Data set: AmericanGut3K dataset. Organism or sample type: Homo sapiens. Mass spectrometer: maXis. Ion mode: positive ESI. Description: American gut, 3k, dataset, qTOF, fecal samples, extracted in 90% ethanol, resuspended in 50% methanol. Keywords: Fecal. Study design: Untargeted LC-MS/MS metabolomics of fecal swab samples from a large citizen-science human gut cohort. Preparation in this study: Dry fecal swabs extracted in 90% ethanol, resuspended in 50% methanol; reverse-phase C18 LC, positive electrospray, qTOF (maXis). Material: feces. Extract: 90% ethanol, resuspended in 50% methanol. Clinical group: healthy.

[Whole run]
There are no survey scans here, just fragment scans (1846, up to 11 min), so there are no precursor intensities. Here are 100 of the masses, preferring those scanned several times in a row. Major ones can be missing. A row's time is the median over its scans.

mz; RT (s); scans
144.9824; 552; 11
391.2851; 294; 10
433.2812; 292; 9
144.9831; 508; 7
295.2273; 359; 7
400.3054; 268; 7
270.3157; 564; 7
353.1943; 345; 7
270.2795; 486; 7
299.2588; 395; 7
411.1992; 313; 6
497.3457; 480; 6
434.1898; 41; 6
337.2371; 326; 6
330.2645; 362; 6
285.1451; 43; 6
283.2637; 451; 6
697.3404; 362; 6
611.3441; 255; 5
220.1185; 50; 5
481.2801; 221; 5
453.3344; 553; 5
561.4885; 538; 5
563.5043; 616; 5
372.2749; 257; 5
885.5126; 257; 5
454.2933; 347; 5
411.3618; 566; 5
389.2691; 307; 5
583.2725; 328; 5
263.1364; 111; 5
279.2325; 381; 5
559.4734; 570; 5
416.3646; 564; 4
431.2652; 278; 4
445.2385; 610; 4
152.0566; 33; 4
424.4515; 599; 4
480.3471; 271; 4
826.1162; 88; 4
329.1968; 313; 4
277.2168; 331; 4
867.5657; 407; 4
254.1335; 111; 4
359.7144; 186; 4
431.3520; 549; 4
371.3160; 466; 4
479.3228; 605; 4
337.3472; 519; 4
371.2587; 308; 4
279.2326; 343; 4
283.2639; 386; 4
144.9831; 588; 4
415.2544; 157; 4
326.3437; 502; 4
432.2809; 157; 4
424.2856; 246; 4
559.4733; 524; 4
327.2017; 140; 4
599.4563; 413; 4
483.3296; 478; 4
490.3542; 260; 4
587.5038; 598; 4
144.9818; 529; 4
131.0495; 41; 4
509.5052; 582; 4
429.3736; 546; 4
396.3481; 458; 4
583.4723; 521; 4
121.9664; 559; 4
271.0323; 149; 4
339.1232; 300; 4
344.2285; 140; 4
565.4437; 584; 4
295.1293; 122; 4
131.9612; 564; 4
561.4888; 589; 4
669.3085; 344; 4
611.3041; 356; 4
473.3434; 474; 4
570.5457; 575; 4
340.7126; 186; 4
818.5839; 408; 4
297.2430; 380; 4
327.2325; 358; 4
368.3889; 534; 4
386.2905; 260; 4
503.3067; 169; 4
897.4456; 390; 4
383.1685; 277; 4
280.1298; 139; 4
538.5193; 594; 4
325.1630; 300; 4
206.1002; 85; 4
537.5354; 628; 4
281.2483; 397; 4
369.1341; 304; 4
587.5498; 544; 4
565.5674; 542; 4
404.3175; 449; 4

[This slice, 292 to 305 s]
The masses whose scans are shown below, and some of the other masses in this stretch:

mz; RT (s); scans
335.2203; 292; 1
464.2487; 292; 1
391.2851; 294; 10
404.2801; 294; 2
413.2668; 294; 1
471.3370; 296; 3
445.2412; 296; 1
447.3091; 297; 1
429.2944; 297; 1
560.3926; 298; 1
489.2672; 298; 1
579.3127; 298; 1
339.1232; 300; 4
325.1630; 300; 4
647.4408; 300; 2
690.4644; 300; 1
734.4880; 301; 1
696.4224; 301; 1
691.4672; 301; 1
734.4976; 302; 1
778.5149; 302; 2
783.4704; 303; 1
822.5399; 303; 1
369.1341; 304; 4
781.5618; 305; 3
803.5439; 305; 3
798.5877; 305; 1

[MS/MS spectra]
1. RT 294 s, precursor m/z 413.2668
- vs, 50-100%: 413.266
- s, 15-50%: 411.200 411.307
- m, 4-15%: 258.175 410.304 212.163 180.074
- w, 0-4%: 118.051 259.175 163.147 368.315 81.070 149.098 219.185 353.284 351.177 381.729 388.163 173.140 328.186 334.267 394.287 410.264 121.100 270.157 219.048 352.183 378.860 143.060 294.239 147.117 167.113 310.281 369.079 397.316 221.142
Best ion formula, uncertain: C24H38NaO4+. This scan alone may not settle the call.

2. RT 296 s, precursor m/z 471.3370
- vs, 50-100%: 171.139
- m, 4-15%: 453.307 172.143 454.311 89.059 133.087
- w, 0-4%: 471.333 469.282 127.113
Tentative formulas, best first: C24H47N4O3S+ 0.43.

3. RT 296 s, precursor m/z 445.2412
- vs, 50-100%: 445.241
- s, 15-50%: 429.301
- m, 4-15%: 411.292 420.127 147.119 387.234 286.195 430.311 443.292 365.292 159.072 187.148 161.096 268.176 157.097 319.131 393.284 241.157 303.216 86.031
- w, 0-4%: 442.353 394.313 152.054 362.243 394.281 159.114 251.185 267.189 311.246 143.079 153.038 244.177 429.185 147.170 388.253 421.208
Ion formula C20H38NaO9+; adduct and structure open. This scan alone may not settle the call.

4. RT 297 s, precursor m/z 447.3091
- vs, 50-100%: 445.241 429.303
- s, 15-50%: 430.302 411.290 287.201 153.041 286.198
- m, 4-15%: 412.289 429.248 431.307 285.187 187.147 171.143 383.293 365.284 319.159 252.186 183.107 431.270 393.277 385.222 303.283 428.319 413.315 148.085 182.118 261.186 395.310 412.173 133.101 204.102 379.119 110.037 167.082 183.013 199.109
Ion formula C27H43O5+; adduct and structure open. This scan alone may not settle the call. Some main peaks are unassigned, so the spectrum may be mixed.

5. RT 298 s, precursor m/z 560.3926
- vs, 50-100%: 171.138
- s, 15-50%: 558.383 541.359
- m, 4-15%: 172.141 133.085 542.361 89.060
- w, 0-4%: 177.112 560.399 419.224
Tentative formulas, best first: C33H54NO6+ 0.18.

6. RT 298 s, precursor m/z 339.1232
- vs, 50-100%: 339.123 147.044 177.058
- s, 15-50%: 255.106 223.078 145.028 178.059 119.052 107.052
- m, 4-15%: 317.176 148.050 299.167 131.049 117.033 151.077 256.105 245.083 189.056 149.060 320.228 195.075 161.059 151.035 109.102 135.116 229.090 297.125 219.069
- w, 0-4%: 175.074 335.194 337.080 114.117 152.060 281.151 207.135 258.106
Ion formula C20H19O5+; adduct and structure open. This scan alone may not settle the call.

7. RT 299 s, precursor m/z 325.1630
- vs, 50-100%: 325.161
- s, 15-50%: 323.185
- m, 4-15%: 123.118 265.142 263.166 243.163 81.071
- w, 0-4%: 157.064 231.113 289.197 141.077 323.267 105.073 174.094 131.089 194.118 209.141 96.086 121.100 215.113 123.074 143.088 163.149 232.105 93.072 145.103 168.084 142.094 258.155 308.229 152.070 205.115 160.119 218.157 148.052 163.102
Losses from the precursor: C2H4O2 to 265.142. Small ions: 163.149 C12H19+, 141.077 C5H9N4O+, 123.118 C9H15+, 81.071 C6H9+.

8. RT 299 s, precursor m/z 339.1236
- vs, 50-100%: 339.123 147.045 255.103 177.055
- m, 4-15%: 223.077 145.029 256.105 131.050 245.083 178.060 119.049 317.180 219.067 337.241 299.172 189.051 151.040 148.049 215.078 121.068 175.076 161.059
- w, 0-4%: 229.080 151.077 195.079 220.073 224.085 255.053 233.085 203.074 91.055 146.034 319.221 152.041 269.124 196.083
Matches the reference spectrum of Demethoxycurcumin. Formula C20H18O5, ion [M+H]+, structure COc1cc(C=CC(=O)CC(=O)C=Cc2ccc(O)cc2)ccc1O.
Peaks:
- 339.123 = C20H19O5+ (precursor)
- 255.103 = C16H15O3+ (C4H4O2 lost)
- 245.083 = C14H13O4+ from *C=CC(=O)CC(=O)C=Cc1ccc(O)c(OC)c1
- 223.077 = C15H11O2+ (C5H8O3 lost)
- 219.067 = C12H11O4+ from *C(=O)CC(=O)C=Cc1ccc(O)c(OC)c1
- 177.055 = C10H9O3+ feruloyl acylium
- 175.076 = C11H11O2+ (C9H8O3 lost)
- 151.077 = C9H11O2+ (C11H8O3 lost)
- 151.040 = C8H7O3+ (C12H12O2 lost)
- 147.045 = C9H7O2+ coumaroyl acylium
- 145.029 = C9H5O2+ (C11H14O3 lost)
- 131.050 = C9H7O+
- 119.049 = C8H7O+ from *C=Cc1ccc(O)cc1

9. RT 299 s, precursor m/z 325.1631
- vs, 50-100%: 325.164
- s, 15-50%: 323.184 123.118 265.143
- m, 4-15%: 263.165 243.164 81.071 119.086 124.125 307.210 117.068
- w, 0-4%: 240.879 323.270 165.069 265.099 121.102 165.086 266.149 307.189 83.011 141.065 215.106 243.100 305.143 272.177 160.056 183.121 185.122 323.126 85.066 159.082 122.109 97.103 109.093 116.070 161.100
Best ion formula, uncertain: C15H26NaO6+. Estimated probability 0.56.
Peaks:
- 325.164 = C15H26NaO6+ (precursor)
- 265.143 = C13H22NaO4+ (C2H4O2 lost)
- 159.082 = C11H11O+
- 123.118 = C9H15+
- 121.102 = C9H13+
- 119.086 = C9H11+
- 85.066 = C5H9O+
- 83.011 = C2H4NaO2+
- 81.071 = C6H9+

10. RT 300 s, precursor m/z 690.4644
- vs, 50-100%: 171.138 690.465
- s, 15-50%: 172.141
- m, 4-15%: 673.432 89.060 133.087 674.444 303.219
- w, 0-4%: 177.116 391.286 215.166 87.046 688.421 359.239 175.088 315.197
[M+NH4]+ of C32H64O14, probably CCCCCCCC(=O)OCCOCCOCCOCCOCCOCCOCCOCCOCCOCCOCCOCCO. Estimated probability 0.76. Likely class: Fatty Acyls.
Peaks:
- 690.465 = C32H68NO14+ (precursor)
- 303.219 = C16H31O5+ from *CCOCCOCCOCCOC(=O)CCCCCCC
- 171.138 = C10H19O2+ from *CCOC(=O)CCCCCCC
- 133.087 = C6H13O3+ from *CCOCCOCCO
- 89.060 = C4H9O2+ from *CCOCCO
Possible structures for C32H64O14 [M+NH4]+ (probability):
- CCCCCCCC(=O)OCCOCCOCCOCCOCCOCCOCCOCCOCCOCCOCCOCCO: 0.76
- other: 0.24

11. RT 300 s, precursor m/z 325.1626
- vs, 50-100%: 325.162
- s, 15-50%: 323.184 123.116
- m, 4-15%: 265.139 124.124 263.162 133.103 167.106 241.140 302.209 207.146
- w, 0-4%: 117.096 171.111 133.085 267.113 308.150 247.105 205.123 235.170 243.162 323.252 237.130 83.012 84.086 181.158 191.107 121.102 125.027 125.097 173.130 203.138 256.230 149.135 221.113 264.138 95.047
Best ion formula, uncertain: C15H26NaO6+. This scan alone may not settle the call.

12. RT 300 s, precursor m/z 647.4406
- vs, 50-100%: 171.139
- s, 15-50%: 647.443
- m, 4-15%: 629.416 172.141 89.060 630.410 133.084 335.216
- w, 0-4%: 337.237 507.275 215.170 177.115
Small ions: 171.139 C10H19O2+, 89.060 C4H9O2+.

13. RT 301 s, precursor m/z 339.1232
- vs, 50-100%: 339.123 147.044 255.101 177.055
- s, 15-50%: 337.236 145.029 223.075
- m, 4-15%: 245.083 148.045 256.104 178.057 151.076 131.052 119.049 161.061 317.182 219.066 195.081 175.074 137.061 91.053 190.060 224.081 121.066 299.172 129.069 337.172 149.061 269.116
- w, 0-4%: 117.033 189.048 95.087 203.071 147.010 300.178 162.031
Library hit: Demethoxycurcumin; C20H18O5; [M+H]+; COc1cc(C=CC(=O)CC(=O)C=Cc2ccc(O)cc2)ccc1O. Isomers are not excluded.
Peaks:
- 339.123 = C20H19O5+ (precursor)
- 245.083 = C14H13O4+ from *C=CC(=O)CC(=O)C=Cc1ccc(O)c(OC)c1
- 219.066 = C12H11O4+ from *C(=O)CC(=O)C=Cc1ccc(O)c(OC)c1
- 203.071 = C12H11O3+ (C8H8O2 lost)
- 195.081 = C14H11O+ (C6H8O4 lost)
- 177.055 = C10H9O3+ feruloyl acylium
- 161.061 = C10H9O2+ from *CC(=O)C=Cc1ccc(O)cc1
- 151.076 = C9H11O2+ (C11H8O3 lost)
- 149.061 = C9H9O2+ (C11H10O3 lost)
- 147.044 = C9H7O2+ coumaroyl acylium
- 145.029 = C9H5O2+ (C11H14O3 lost)
- 137.061 = C8H9O2+

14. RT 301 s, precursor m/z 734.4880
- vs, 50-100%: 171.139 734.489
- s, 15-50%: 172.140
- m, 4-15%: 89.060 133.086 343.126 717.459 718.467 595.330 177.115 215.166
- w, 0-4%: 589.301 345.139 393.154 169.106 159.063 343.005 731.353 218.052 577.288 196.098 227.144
[M+NH4]+ of C34H68O15, probably CCCCCCCC(=O)OCCOCCOCCOCCOCCOCCOCCOCCOCCOCCOCCOCCOCCO. Estimated probability 0.71.
Peaks:
- 734.489 = C34H72NO15+ (precursor)
- 343.126 = C12H23O11+
- 215.166 = C12H23O3+ from *CCOCCOC(=O)CCCCCCC
- 171.139 = C10H19O2+ from *CCOC(=O)CCCCCCC
- 133.086 = C6H13O3+ from *CCOCCOCCO
- 89.060 = C4H9O2+ from *CCOCCO
Possible structures for C34H68O15 [M+NH4]+ (probability):
- CCCCCCCC(=O)OCCOCCOCCOCCOCCOCCOCCOCCOCCOCCOCCOCCOCCO: 0.71
- CCCCC(CC)C(=O)OCCOCCOCCOCCOCCOCCOCCOCCOCCOCCOCCOCCOCCO: 0.04
- other: 0.25

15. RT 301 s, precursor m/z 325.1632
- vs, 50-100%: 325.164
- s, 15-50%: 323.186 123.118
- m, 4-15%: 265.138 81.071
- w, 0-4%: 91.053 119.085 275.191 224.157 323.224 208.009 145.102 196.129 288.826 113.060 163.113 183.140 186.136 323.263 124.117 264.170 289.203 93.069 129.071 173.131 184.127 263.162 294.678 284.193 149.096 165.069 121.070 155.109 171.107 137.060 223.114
Best ion formula, uncertain: C15H26NaO6+. This scan alone may not settle the call.

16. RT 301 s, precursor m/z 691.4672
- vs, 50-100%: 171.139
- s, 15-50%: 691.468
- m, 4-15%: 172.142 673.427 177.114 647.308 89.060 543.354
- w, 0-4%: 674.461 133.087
[M+NH4]+ of C32H64O14, probably CCCCCCCC(=O)OCCOCCOCCOCCOCCOCCOCCOCCOCCOCCOCCOCCO. What was isolated is the M+1 isotope of that ion. Estimated probability 0.71.

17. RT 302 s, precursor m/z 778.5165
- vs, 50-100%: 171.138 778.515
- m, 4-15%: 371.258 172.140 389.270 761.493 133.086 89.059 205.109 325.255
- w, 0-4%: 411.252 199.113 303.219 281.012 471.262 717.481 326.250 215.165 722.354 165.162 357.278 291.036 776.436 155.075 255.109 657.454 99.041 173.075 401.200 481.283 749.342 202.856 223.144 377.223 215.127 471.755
Tentatively CCCCCCCC(=O)OCCOCCOCCOCCOCCOCCOCCOCCOCCOCCOCCOCCOCCOCCO (C36H72O16, [M+NH4]+). Estimated probability 0.67.
Peaks:
- 778.515 = C36H76NO16+ (precursor)
- 761.493 = C36H73O16+ (NH3 lost)
- 389.270 = C24H37O4+
- 371.258 = C24H35O3+
- 325.255 = C23H33O+
- 171.138 = C10H19O2+
- 133.086 = C6H13O3+
Possible structures for C36H72O16 [M+NH4]+ (probability):
- CCCCCCCC(=O)OCCOCCOCCOCCOCCOCCOCCOCCOCCOCCOCCOCCOCCOCCO: 0.67
- CCCCC(CC)C(=O)OCCOCCOCCOCCOCCOCCOCCOCCOCCOCCOCCOCCOCCOCCO: 0.04
- other: 0.29

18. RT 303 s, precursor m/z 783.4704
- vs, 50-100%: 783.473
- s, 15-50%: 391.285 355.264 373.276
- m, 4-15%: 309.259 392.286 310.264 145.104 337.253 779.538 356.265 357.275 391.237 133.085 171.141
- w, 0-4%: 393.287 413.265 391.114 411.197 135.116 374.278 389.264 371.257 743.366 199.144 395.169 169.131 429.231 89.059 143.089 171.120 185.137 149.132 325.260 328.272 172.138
Appears at about the same time as scan 17, and the two masses fit one molecule, C36H72O16, as [M+NH4]+ there and [M+Na]+ here. Tentatively CCCCCCCC(=O)OCCOCCOCCOCCOCCOCCOCCOCCOCCOCCOCCOCCOCCOCCO (C36H72O16, [M+Na]+). This ion alone may not settle the call. Estimated probability 0.67.
Peaks:
- 783.473 = C36H72NaO16+ (precursor)
- 429.231 = C25H33O6+
- 373.276 = C24H37O3+
- 309.259 = C23H33+
- 135.116 = C10H15+
- 89.059 = C4H9O2+

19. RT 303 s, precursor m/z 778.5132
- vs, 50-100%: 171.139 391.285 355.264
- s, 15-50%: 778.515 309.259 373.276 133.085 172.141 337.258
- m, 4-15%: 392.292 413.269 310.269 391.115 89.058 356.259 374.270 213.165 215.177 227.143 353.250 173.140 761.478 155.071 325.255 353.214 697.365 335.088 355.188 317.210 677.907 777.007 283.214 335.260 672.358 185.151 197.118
Tentatively CCCCCCCC(=O)OCCOCCOCCOCCOCCOCCOCCOCCOCCOCCOCCOCCOCCOCCO (C36H72O16, [M+NH4]+). Estimated probability 0.64.
Peaks:
- 778.515 = C36H76NO16+ (precursor)
- 413.269 = C26H37O4+
- 392.292 = C24H40O4+•
- 391.285 = C24H39O4+
- 374.270 = C23H36NO3+
- 373.276 = C24H37O3+
- 356.259 = C23H34NO2+
- 355.264 = C24H35O2+
- 353.250 = C24H33O2+
- 353.214 = C23H29O3+
- 337.258 = C17H37O6+
- 335.260 = C21H35O3+
- 325.255 = C23H33O+
- 310.269 = C23H34+•
- 309.259 = C23H33+
- 227.143 = C16H19O+
- 213.165 = C16H21+
- 197.118 = C11H17O3+
- 171.139 = C10H19O2+
- 155.071 = C8H11O3+
Possible structures for C36H72O16 [M+NH4]+ (probability):
- CCCCCCCC(=O)OCCOCCOCCOCCOCCOCCOCCOCCOCCOCCOCCOCCOCCOCCO: 0.64
- CCCCC(CC)C(=O)OCCOCCOCCOCCOCCOCCOCCOCCOCCOCCOCCOCCOCCOCCO: 0.04
- other: 0.32

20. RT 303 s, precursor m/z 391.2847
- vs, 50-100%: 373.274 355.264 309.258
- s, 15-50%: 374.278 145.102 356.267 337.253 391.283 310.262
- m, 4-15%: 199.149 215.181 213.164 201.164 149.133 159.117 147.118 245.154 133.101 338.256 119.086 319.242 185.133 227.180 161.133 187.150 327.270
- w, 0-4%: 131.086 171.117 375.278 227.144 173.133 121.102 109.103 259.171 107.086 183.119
[M+H]+, C24H38O4, CC(CCC(=O)O)C1CCC2C3CCC4CC(O)CCC4(C)C3CC(=O)C12C, 12-Ketolithocholic acid [level 2].
Peaks:
- 391.283 = C24H39O4+ (precursor)
- 373.274 = C24H37O3+ (H2O lost)
- 355.264 = C24H35O2+ (2 H2O lost)
- 337.253 = C24H33O+ (3 H2O lost)
- 327.270 = C23H35O+ (CH2O2 + H2O lost)
- 319.242 = C24H31+
- 309.258 = C23H33+
- 259.171 = C17H23O2+ (C7H16O2 lost)
- 245.154 = C16H21O2+ (C8H18O2 lost)
- 227.180 = C17H23+ (C7H16O4 lost)
- 215.181 = C16H23+ (C8H16O4 lost)
- 213.164 = C16H21+ (C8H18O4 lost)
- 201.164 = C15H21+ (C9H18O4 lost)
- 199.149 = C15H19+ (C9H20O4 lost)
- 187.150 = C14H19+
- 185.133 = C14H17+
- 173.133 = C13H17+
- 171.117 = C13H15+
- 161.133 = C12H17+
- 159.117 = C12H15+
- 149.133 = C11H17+
- 147.118 = C11H15+
- 145.102 = C11H13+
- 133.101 = C10H13+
- 131.086 = C10H11+
- 121.102 = C9H13+
- 119.086 = C9H11+
- 107.086 = C8H11+

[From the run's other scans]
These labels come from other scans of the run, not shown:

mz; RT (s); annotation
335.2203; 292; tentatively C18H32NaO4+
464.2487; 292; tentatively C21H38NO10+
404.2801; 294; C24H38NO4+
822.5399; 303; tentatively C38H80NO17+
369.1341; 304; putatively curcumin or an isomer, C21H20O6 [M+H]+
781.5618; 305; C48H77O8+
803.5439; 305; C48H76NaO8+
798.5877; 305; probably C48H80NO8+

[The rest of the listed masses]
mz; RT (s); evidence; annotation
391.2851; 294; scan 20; putatively 12-Ketolithocholic acid, C24H38O4 [M+H]+
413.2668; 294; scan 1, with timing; probably [M+Na]+ of the molecule that gives 391.2851 (putatively 12-Ketolithocholic acid)
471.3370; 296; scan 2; unlabelled
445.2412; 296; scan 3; probably C20H38NaO9+
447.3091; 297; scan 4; probably C27H43O5+ (the spectrum may be mixed)
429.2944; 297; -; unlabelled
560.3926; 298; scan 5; unlabelled
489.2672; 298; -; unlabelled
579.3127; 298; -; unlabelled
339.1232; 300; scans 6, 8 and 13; putatively Demethoxycurcumin, C20H18O5 [M+H]+
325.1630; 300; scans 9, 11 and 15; tentatively C15H26NaO6+
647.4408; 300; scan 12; unlabelled
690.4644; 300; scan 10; likely CCCCCCCC(=O)OCCOCCOCCOCCOCCOCCOCCOCCOCCOCCOCCOCCO, C32H64O14 [M+NH4]+, usually a lab contaminant
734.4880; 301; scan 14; likely CCCCCCCC(=O)OCCOCCOCCOCCOCCOCCOCCOCCOCCOCCOCCOCCOCCO, C34H68O15 [M+NH4]+, usually a lab contaminant
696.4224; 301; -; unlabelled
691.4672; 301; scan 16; perhaps an isotope peak of C32H68NO14+
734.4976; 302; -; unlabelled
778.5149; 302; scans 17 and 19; tentatively CCCCCCCC(=O)OCCOCCOCCOCCOCCOCCOCCOCCOCCOCCOCCOCCOCCOCCO, C36H72O16 [M+NH4]+, usually a lab contaminant
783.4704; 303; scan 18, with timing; probably [M+Na]+ of the molecule that gives 778.5149 (C36H72O16), usually a lab contaminant

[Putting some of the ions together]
- At 294 s, 2 masses probably come from one molecule, putatively 12-Ketolithocholic acid (C24H38O4): 391.2851 [M+H]+ and 413.2668 [M+Na]+.
- At 302 s, 2 masses probably come from one molecule, tentatively CCCCCCCC(=O)OCCOCCOCCOCCOCCOCCOCCOCCOCCOCCOCCOCCOCCOCCO (C36H72O16), usually a lab contaminant: 778.5149 [M+NH4]+ and 783.4704 [M+Na]+.